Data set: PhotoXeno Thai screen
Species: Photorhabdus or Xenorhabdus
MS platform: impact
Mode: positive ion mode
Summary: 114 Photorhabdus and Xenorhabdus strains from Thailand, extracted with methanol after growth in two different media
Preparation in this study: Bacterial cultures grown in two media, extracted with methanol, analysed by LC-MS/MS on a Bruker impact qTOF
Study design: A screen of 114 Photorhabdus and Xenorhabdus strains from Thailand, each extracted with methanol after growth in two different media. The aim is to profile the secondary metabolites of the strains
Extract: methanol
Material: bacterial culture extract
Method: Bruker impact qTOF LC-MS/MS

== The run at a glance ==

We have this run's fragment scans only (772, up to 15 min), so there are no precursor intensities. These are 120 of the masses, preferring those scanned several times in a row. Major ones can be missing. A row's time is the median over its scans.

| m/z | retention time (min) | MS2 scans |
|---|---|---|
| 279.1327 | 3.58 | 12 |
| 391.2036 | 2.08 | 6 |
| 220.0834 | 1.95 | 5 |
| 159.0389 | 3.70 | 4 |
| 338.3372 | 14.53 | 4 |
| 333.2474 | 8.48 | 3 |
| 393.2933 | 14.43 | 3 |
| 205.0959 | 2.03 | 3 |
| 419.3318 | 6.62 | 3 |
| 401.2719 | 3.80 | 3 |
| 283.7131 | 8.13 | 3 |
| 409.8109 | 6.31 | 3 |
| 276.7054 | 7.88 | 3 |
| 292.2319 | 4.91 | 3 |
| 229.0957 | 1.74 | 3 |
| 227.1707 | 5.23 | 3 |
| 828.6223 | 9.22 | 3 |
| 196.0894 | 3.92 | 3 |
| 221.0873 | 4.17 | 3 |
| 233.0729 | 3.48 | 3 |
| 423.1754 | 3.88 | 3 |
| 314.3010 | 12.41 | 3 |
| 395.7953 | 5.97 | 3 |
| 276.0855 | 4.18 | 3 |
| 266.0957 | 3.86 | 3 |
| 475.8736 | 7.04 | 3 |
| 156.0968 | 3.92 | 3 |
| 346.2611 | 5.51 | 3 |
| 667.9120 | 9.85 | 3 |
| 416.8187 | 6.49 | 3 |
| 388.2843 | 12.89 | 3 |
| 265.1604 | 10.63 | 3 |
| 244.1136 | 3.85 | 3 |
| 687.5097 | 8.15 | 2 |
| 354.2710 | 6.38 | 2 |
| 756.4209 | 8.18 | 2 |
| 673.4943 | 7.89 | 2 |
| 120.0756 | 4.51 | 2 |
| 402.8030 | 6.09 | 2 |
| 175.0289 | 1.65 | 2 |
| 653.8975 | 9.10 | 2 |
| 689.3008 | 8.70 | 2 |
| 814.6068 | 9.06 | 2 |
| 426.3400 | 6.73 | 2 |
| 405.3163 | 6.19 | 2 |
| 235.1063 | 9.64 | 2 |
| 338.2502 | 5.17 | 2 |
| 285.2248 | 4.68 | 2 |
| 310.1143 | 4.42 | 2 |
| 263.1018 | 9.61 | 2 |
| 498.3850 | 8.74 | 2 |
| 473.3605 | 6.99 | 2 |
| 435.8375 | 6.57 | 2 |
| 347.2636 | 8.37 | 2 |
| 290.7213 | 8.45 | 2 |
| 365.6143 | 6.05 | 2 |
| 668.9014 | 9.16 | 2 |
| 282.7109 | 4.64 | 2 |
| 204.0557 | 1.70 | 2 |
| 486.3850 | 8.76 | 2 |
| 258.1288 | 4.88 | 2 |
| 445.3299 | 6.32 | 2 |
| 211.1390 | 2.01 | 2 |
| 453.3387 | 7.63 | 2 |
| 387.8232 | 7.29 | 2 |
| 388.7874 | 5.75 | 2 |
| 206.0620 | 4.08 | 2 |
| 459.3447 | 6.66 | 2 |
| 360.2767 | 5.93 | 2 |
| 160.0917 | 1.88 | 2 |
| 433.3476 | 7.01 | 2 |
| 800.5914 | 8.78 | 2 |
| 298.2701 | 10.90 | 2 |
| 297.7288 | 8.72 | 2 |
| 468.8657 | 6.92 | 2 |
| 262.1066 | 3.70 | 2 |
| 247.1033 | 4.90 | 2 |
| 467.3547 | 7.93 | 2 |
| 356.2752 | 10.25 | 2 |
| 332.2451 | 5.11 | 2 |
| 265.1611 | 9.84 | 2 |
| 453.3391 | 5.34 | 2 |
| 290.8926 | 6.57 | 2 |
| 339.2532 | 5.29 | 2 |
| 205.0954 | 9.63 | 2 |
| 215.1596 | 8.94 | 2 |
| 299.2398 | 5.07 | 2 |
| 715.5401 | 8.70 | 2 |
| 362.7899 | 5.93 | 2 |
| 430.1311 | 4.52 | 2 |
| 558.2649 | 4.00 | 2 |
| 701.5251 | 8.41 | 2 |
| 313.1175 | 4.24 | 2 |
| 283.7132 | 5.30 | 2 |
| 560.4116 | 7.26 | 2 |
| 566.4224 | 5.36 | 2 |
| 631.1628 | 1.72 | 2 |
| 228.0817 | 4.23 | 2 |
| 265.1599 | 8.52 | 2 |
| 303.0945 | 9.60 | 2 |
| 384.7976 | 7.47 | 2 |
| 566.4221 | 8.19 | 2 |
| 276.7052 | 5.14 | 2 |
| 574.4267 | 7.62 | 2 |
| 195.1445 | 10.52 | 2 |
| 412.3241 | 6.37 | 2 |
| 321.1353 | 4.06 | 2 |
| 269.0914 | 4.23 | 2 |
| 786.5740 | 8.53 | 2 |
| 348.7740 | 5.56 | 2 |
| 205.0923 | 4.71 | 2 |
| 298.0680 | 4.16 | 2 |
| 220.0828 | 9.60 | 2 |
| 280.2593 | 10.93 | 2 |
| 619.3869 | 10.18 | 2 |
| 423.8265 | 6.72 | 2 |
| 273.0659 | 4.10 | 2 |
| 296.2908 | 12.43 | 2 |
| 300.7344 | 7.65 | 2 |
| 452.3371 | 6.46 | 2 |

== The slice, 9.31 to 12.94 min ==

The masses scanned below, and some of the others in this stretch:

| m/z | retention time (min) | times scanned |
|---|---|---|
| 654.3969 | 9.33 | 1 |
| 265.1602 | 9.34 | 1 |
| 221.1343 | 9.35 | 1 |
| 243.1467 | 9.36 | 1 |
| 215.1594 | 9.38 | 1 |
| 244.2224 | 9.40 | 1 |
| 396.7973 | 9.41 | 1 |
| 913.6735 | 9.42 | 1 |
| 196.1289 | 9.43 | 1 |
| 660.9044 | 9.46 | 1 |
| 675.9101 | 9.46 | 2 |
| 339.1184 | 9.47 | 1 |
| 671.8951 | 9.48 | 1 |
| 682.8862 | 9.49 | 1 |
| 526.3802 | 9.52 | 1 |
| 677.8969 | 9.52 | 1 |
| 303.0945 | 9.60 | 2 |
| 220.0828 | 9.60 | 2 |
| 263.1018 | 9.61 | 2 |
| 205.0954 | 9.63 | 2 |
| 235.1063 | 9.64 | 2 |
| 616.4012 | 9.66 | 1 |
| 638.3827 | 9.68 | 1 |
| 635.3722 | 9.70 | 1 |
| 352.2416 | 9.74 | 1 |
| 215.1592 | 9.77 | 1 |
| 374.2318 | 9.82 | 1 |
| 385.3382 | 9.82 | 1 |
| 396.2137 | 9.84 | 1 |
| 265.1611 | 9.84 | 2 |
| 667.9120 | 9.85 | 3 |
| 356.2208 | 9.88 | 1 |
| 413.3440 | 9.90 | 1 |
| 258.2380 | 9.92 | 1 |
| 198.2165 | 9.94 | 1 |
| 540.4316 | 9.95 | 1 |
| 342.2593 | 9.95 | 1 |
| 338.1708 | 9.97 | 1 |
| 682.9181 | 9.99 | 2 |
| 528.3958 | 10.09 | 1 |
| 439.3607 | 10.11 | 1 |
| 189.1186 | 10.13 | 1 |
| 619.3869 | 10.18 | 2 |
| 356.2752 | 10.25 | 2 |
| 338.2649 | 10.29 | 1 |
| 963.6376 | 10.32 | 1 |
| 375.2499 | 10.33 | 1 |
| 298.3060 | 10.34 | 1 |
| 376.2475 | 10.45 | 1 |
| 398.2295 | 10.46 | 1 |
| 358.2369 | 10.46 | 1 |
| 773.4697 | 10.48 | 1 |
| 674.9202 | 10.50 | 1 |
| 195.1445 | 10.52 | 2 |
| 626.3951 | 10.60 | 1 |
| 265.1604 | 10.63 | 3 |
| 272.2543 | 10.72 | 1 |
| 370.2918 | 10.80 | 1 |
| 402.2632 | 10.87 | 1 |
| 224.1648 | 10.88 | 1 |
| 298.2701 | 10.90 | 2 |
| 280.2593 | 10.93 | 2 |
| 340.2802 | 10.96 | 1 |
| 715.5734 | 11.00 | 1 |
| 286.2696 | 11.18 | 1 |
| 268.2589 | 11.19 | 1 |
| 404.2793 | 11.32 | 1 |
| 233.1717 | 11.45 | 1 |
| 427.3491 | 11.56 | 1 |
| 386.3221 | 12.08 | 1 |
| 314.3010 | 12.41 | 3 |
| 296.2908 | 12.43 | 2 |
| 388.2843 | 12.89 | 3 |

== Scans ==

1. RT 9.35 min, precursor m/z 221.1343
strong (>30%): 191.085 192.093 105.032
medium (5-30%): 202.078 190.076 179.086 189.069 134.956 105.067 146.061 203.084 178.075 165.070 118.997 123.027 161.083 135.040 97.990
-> Neutral losses: C3H6 to 179.086, C4H8 to 165.070.

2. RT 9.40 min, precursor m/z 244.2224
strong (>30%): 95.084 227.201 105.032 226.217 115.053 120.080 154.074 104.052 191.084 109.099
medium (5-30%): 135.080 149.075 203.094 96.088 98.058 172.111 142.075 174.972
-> Unassigned.

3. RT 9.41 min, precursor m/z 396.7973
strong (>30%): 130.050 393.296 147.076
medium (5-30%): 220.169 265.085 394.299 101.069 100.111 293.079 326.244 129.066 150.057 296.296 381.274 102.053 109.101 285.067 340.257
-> Small ions: 102.053 C4H8NO2+, 101.069 C4H9N2O+, 100.111 C6H14N+.

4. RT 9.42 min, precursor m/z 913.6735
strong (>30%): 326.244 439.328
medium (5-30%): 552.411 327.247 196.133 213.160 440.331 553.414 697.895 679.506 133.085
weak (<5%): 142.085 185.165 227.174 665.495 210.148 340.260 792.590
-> Tentative composition C50H89N8O7+. A better scan would help confirm this.
Peaks:
- 142.085 C7H12NO2+
- 185.165 C10H21N2O+
- 196.133 C11H18NO2+
- 213.160 C11H21N2O2+
- 227.174 C12H23N2O2+
Candidates for C50H88N8O7 [M+H]+, with the chance of each:
- CC(C)C(NC(=O)C(C(C)C)N(C)C)C(=O)N(C)C(C(=O)N(C)C(C(=O)N(C)C(C(=O)N(C)C(C(=O)N(C)C(C(=O)NCCc1ccccc1)C(C)C)C(C)C)C(C)C)C(C)C)C(C)C (in silico): 0.07
- CNC(CC(C)C)C(=O)N(C)C(C(=O)NC(C(=O)N(C)C(C(=O)N(C)C(C(=O)N(C)C(C(=O)N(C)C(C(=O)NCCc1ccccc1)C(C)C)C(C)C)C(C)C)C(C)C)C(C)C)C(C)C: 0.04
- other: 0.89

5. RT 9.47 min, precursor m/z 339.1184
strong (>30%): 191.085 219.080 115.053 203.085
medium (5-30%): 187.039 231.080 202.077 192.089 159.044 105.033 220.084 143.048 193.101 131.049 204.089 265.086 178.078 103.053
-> C20H19O5+; most likely C20H18O5 as [M+H]+. No structure assigned.
Peaks:
- 103.053 C8H7+
- 105.033 C7H5O+
- 115.053 C9H7+
- 131.049 C9H7O+
- 143.048 C10H7O+
- 159.044 C10H7O2+
- 187.039 C11H7O3+
- 191.085 C15H11+
- 193.101 C15H13+
- 203.085 C16H11+
- 219.080 C16H11O+
- 231.080 C17H11O+
- 265.086 C17H13O3+

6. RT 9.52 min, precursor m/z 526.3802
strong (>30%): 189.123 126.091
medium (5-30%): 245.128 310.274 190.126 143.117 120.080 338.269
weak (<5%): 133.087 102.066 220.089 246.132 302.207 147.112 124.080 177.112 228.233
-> Tentative composition C28H52N3O6+.
Peaks:
- 120.080 C8H10N+
- 126.091 C7H12NO+
- 143.117 C7H15N2O+
- 189.123 C8H17N2O3+
- 245.128 C14H17N2O2+
- 310.274 C19H36NO2+
- 338.269 C20H36NO3+

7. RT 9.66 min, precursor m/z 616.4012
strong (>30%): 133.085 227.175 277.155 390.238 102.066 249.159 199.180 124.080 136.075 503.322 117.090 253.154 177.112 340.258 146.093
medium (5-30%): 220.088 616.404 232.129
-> C33H54N5O6+; most likely C33H53N5O6 as [M+H]+. No structure assigned. Class: Carboxylic acids and derivatives.
Peaks:
- 102.066 C3H8N3O+
- 117.090 C6H13O2+
- 136.075 C8H10NO+
- 199.180 C11H23N2O+
- 227.175 C12H23N2O2+
- 232.129 C9H18N3O4+
- 249.159 C14H21N2O2+
- 253.154 C13H21N2O3+
- 390.238 C21H32N3O4+
- 616.404 C33H54N5O6+ precursor

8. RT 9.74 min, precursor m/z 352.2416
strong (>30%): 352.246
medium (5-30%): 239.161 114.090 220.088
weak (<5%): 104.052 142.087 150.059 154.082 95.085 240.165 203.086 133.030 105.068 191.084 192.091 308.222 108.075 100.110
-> C18H35NNaO4+; most likely C18H35NO4 as [M+Na]+. No structure assigned. Class: Carboxylic acids and derivatives. Another ion of the same compound would help confirm this.
Peaks:
- 95.085 C7H11+
- 100.110 C6H14N+
- 114.090 C6H12NO+
- 142.087 C7H12NO2+
- 154.082 C6H13NNaO2+
- 352.246 C18H35NNaO4+ precursor

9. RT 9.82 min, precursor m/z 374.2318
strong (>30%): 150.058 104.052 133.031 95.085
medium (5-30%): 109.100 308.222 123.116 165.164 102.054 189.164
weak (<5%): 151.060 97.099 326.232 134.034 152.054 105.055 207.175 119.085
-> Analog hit: 3-hydroxylauroyl methionine | CCCCCCCCCC(O)CC(=O)NC(CCSC)C(=O)O | [M+H]+ | delta +26.0157 | +C2H2. 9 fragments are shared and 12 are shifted. Ion C19H36NO4S+, neutral C19H35NO4S. Likely change: C2H2 more (two carbons and a double bond). The formula is firmer than the structure.
Peaks:
- 95.085 C7H11+
- 97.099 C7H13+
- 102.054 C4H8NO2+
- 104.052 C4H10NS+
- 109.100 C8H13+
- 119.085 C9H11+
- 123.116 C9H15+
- 133.031 C5H9O2S+
- 150.058 C5H12NO2S+
- 189.164 C14H21+
- 207.175 C14H23O+
- 326.232 C18H32NO4+

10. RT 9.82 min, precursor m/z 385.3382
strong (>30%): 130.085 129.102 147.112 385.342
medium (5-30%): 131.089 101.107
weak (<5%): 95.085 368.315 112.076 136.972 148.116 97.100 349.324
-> Ion formula C22H45N2O3+; adduct and structure open. Class: Carboxylic acids and derivatives.
Peaks:
- 95.085 C7H11+
- 101.107 C5H13N2+
- 130.085 C6H12NO2+
- 147.112 C6H15N2O2+
- 385.342 C22H45N2O3+ precursor

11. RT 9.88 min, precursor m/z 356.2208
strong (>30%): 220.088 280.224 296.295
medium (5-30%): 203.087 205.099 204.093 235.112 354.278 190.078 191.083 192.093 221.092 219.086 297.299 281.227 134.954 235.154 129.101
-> Tentative composition C19H34NO3S+. A better scan would help confirm this. Some main peaks are unassigned, so the spectrum may be mixed.

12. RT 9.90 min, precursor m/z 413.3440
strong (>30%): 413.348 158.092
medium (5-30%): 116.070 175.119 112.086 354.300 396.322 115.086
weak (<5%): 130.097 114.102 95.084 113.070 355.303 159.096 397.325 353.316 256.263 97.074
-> [M+H]+ of C22H44N4O3; probably C16:0 N-Acyl Arginine, CCCCCCCCCCCCCCCC(=O)NC(CCCN=C(N)N)C(=O)O or a near isomer. Class: Carboxylic acids and derivatives.
Peaks:
- 95.084 C7H11+
- 97.074 C5H9N2+
- 112.086 C5H10N3+
- 113.070 C5H9N2O+
- 114.102 C5H12N3+
- 115.086 C5H11N2O+
- 116.070 C5H10NO2+
- 130.097 C5H12N3O+
- 158.092 C6H12N3O2+
- 175.119 C6H15N4O2+
- 256.263 C16H34NO+
- 353.316 C21H41N2O2+
- 354.300 C21H40NO3+
- 396.322 C22H42N3O3+
- 413.348 C22H45N4O3+ precursor

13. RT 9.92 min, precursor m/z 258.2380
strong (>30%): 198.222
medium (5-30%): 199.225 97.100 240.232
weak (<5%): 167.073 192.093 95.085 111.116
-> Tentative composition C15H32NO2+. Another ion of the same compound would help confirm this.
Peaks:
- 97.100 C7H13+
- 198.222 C13H28N+
- 240.232 C15H30NO+

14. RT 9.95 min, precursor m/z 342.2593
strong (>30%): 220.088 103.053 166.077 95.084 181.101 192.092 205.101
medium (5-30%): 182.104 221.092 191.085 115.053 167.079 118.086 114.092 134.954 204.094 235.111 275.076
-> Ion formula C19H36NO4+; adduct and structure open. A better scan would help confirm this. Some main peaks are unassigned, so the spectrum may be mixed.

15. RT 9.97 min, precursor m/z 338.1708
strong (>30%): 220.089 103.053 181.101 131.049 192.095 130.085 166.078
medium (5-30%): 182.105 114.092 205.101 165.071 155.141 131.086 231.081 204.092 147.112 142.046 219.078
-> Small ions: 114.092 C6H12NO+.

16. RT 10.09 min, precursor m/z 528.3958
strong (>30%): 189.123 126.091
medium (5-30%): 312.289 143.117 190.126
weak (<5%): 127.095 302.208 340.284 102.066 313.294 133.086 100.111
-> Candidate ion formulas, none certain: C28H54N3O6+ 0.25.

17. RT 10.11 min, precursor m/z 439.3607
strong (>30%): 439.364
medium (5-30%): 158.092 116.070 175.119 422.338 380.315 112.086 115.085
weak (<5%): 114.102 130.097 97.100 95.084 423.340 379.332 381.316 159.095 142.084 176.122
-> A weak lead: FA 18:1 amide of arginine, C24H46N4O3, [M+H]+.
Peaks:
- 95.084 C7H11+
- 97.100 C7H13+
- 112.086 C5H10N3+
- 114.102 C5H12N3+
- 115.085 C5H11N2O+
- 116.070 C5H10NO2+
- 130.097 C5H12N3O+
- 158.092 C6H12N3O2+
- 379.332 C23H43N2O2+
- 380.315 C23H42NO3+
- 422.338 C24H44N3O3+
- 439.364 C24H47N4O3+ precursor

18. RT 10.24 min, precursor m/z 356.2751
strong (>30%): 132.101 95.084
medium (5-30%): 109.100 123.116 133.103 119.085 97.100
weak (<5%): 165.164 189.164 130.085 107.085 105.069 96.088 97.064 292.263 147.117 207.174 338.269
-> C20H38NO4+; most likely C20H37NO4 as [M+H]+. No structure assigned. Class: Carboxylic acids and derivatives.
Peaks:
- 95.084 C7H11+
- 97.100 C7H13+
- 107.085 C8H11+
- 109.100 C8H13+
- 119.085 C9H11+
- 123.116 C9H15+
- 130.085 C6H12NO2+
- 132.101 C6H14NO2+
- 165.164 C12H21+
- 189.164 C14H21+

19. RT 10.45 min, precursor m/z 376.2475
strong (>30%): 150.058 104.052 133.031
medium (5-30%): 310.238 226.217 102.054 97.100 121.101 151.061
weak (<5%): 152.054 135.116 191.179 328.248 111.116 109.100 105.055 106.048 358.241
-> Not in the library, but it fragments like FA 14:1 amide of methionine offset by +18.0106 = +H2O. 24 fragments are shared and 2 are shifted. Ion formula C19H38NO4S+. Reads as water added: a hydrated form, or a less dehydrated ion of the same compound.
Peaks:
- 97.100 C7H13+
- 102.054 C4H8NO2+
- 104.052 C4H10NS+
- 106.048 C3H8NO3+
- 109.100 C8H13+
- 111.116 C8H15+
- 121.101 C9H13+
- 133.031 C5H9O2S+
- 135.116 C10H15+
- 150.058 C5H12NO2S+
- 191.179 C14H23+
- 310.238 C18H32NO3+
- 328.248 C18H34NO4+

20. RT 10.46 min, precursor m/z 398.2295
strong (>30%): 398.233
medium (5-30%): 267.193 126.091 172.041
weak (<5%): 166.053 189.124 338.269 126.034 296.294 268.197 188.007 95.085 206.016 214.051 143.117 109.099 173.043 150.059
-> C19H37NNaO4S+; most likely C19H37NO4S as [M+Na]+. No structure assigned. Class: Carboxylic acids and derivatives.
Peaks:
- 95.085 C7H11+
- 126.091 C7H12NO+
- 150.059 C5H12NO2S+
- 166.053 C5H12NO3S+
- 189.124 C11H18NaO+
- 398.233 C19H37NNaO4S+ precursor
Candidates for C19H37NO4S [M+Na]+, with the chance of each:
- 3-hydroxytetradecanoyl methionine, CCCCCCCCCCCC(O)CC(=O)NC(CCSC)C(=O)O (in silico): 0.17
- other: 0.83

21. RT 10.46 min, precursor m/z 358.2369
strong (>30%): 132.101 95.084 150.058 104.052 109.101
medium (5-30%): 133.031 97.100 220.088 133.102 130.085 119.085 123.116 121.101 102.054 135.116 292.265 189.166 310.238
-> Tentative composition C19H36NO3S+.
Peaks:
- 95.084 C7H11+
- 97.100 C7H13+
- 102.054 C4H8NO2+
- 104.052 C4H10NS+
- 109.101 C8H13+
- 119.085 C9H11+
- 121.101 C9H13+
- 123.116 C9H15+
- 130.085 C6H12NO2+
- 132.101 C6H14NO2+
- 133.031 C5H9O2S+
- 135.116 C10H15+
- 150.058 C5H12NO2S+
- 189.166 C11H25S+
- 292.265 C19H34NO+
- 310.238 C18H32NO3+

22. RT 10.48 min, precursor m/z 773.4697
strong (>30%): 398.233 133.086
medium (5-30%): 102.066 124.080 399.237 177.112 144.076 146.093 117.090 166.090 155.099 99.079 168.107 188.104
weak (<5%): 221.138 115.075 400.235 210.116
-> Appears at about the same time as scan 20, and together they fit one molecule, C19H37NO4S, as [M+Na]+ there and [2M+Na]+ here. So this ion is probably C38H74N2NaO8S2+.
Peaks:
- 99.079 C6H11O+
- 115.075 C6H11O2+
- 117.090 C6H13O2+
- 144.076 C8H11NNa+
- 146.093 C8H13NNa+
- 166.090 C6H16NO2S+
- 210.116 C8H20NO3S+

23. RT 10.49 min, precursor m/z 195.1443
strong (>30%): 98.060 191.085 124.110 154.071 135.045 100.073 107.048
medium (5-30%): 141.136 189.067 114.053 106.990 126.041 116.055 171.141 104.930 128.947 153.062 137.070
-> Small ions: 141.136 C8H17N2+.

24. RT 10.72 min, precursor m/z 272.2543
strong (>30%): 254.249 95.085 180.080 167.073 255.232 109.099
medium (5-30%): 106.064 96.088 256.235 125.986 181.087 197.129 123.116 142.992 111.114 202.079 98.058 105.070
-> Tentatively Myristoyl Ethanolamide, CCCCCCCCCCCCCC(=O)NCCO or a related isomer (C16H33NO2, [M+H]+).

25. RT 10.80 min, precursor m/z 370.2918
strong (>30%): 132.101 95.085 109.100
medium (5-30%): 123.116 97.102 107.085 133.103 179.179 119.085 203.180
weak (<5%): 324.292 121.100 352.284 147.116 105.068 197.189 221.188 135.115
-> Tentative composition C21H40NO4+. Class: Carboxylic acids and derivatives.
Peaks:
- 95.085 C7H11+
- 97.102 C7H13+
- 107.085 C8H11+
- 109.100 C8H13+
- 119.085 C9H11+
- 121.100 C9H13+
- 123.116 C9H15+
- 132.101 C6H14NO2+
- 179.179 C13H23+
- 203.180 C15H23+
- 352.284 C21H38NO3+

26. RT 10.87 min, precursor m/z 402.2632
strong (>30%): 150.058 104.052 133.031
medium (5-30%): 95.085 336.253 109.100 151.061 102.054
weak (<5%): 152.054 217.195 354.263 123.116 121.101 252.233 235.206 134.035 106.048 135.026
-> Level 3: related to the [M+H]+ ion of 3-hydroxytetradecanoyl methionine, CCCCCCCCCCCC(O)CC(=O)NC(CCSC)C(=O)O, with +C2H2 (+26.0157 Da). (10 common, 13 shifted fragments) That gives C21H39NO4S ([M+H]+). Reads as C2H2 more (two carbons and a double bond). The link is tentative.
Peaks:
- 95.085 C7H11+
- 102.054 C4H8NO2+
- 104.052 C4H10NS+
- 109.100 C8H13+
- 121.101 C9H13+
- 123.116 C9H15+
- 133.031 C5H9O2S+
- 150.058 C5H12NO2S+
- 235.206 C16H27O+
- 252.233 C16H30NO+
- 354.263 C20H36NO4+

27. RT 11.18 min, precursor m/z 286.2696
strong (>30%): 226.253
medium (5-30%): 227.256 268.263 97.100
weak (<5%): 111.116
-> C17H36NO2+; most likely C17H35NO2 as [M+H]+. No structure assigned.
Peaks:
- 97.100 C7H13+
- 226.253 C15H32N+
- 268.263 C17H34NO+

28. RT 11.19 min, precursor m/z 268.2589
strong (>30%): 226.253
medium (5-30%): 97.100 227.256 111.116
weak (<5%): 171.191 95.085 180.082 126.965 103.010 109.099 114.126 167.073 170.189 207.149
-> Elutes with scan 27, and the two masses fit one molecule, C17H35NO2, as [M+H]+ there and [M+H-H2O]+ here. The ion is then C17H34NO+.
Peaks:
- 97.100 C7H13+
- 111.116 C8H15+
- 226.253 C15H32N+
Candidates for C17H33NO [M+H]+, with the chance of each:
- CCCCC=CCCCCCCCCCNC(C)=O (in silico): 0.17
- other: 0.83

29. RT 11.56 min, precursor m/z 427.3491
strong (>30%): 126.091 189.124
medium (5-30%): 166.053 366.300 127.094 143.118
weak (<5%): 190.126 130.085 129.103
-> C24H47N2O4+; most likely C24H46N2O4 as [M+H]+. No structure assigned. Class: Carboxylic acids and derivatives.
Peaks:
- 126.091 C7H12NO+
- 143.118 C7H15N2O+
- 189.124 C8H17N2O3+
- 366.300 C22H40NO3+

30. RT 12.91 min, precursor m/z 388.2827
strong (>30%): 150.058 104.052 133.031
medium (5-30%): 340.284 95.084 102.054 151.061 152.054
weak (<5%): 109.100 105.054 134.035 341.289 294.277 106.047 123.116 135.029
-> [M+H]+ of C21H41NO3S; probably Met-C16:0, CCCCCCCCCCCCCCCC(=O)NC(CCSC)C(=O)O or a near isomer. Class: Carboxylic acids and derivatives.
Peaks:
- 95.084 C7H11+
- 102.054 C4H8NO2+
- 104.052 C4H10NS+
- 133.031 C5H9O2S+
- 150.058 C5H12NO2S+
- 340.284 C20H38NO3+

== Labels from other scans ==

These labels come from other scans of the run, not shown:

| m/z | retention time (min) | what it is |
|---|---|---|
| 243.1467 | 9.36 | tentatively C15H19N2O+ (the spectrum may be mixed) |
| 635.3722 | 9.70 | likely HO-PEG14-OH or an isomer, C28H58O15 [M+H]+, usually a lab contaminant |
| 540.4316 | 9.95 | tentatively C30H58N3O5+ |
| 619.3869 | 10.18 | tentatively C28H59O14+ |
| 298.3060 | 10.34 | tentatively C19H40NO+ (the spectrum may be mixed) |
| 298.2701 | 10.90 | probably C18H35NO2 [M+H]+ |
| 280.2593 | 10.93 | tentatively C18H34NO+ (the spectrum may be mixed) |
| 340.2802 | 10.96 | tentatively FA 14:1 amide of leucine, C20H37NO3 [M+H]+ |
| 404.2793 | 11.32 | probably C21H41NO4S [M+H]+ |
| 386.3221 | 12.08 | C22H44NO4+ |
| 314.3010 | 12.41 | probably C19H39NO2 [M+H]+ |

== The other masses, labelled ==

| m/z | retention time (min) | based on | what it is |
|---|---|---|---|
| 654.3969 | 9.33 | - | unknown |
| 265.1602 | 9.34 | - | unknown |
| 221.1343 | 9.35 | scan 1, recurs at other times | unknown (perhaps background, or a peak's tail) |
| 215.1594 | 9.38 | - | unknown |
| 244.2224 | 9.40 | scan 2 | unknown |
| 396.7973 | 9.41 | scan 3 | unknown |
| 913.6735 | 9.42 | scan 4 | tentatively C50H89N8O7+ |
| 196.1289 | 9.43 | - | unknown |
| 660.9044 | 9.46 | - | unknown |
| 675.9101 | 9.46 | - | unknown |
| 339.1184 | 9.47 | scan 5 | probably C20H18O5 [M+H]+ |
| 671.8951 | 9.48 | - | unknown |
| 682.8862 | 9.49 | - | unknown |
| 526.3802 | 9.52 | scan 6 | tentatively C28H52N3O6+ |
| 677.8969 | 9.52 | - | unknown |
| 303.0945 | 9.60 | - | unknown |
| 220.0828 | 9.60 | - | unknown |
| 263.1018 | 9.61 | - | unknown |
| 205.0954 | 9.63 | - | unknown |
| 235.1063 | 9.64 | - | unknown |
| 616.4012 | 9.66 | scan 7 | probably C33H53N5O6 [M+H]+ |
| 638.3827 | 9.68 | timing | probably [M+Na]+ of the molecule that gives 616.4012 (C33H53N5O6) |
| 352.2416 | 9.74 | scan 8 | probably C18H35NO4 [M+Na]+ |
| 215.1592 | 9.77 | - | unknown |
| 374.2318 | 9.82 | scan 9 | probably C19H35NO4S [M+H]+ |
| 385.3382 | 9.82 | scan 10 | C22H45N2O3+ |
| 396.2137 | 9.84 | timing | probably [M+Na]+ of the molecule that gives 374.2318 (C19H35NO4S) |
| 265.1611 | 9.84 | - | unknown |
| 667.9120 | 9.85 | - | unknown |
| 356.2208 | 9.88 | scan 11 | tentatively C19H34NO3S+ (the spectrum may be mixed) |
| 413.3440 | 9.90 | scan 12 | likely C16:0 N-Acyl Arginine or an isomer, C22H44N4O3 [M+H]+ |
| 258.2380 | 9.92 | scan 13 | tentatively C15H32NO2+ |
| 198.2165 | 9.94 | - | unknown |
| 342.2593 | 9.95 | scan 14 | probably C19H36NO4+ (the spectrum may be mixed) |
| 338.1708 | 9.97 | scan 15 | unknown |
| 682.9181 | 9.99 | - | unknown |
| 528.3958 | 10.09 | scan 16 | unknown |
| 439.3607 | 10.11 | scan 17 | tentatively FA 18:1 amide of arginine, C24H46N4O3 [M+H]+ |
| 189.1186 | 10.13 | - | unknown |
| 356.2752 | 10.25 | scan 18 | probably C20H37NO4 [M+H]+ |
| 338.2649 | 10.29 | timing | probably [M+H-H2O]+ of the molecule that gives 356.2752 (C20H37NO4) |
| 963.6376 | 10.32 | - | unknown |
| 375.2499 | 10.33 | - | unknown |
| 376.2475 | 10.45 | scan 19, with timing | probably [M+H]+ of the molecule that gives 398.2295 (C19H37NO4S) |
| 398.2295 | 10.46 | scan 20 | probably C19H37NO4S [M+Na]+ |
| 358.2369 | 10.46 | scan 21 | tentatively C19H36NO3S+ |
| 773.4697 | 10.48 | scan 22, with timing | probably [2M+Na]+ of the molecule that gives 398.2295 (C19H37NO4S) |
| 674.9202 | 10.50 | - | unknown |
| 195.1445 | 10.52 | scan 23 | unknown |
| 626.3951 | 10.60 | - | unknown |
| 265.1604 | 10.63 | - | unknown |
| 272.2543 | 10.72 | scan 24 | tentatively Myristoyl Ethanolamide or an isomer, C16H33NO2 [M+H]+ |
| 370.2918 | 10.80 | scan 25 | tentatively C21H40NO4+ |
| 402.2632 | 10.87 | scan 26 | probably C21H39NO4S [M+H]+ |
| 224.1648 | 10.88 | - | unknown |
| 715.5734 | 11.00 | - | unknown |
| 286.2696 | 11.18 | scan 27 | probably C17H35NO2 [M+H]+ |
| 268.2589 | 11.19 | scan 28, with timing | probably [M+H-H2O]+ of the molecule that gives 286.2696 (C17H35NO2) |
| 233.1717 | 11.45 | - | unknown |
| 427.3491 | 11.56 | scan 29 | probably C24H46N2O4 [M+H]+ |
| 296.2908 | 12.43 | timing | probably [M+H-H2O]+ of the molecule that gives 314.3010 (C19H39NO2) |
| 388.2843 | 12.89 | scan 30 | likely Met-C16:0 or an isomer, C21H41NO3S [M+H]+ |

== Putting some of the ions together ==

- At 9.66 min, 2 masses probably come from one molecule, C33H53N5O6: 616.4012 [M+H]+ and 638.3827 [M+Na]+.
- At 9.82 min, 2 masses probably come from one molecule, C19H35NO4S: 374.2318 [M+H]+ and 396.2137 [M+Na]+.
- At 10.25 min, 2 masses probably come from one molecule, C20H37NO4: 356.2752 [M+H]+ and 338.2649 [M+H-H2O]+.
- At 10.46 min, 3 masses probably come from one molecule, C19H37NO4S: 398.2295 [M+Na]+, 376.2475 [M+H]+ and 773.4697 [2M+Na]+.
- At 11.18 min, 2 masses probably come from one molecule, C17H35NO2: 286.2696 [M+H]+ and 268.2589 [M+H-H2O]+.
- At 12.41 min, 2 masses probably come from one molecule, C19H39NO2: 314.3010 [M+H]+ and 296.2908 [M+H-H2O]+.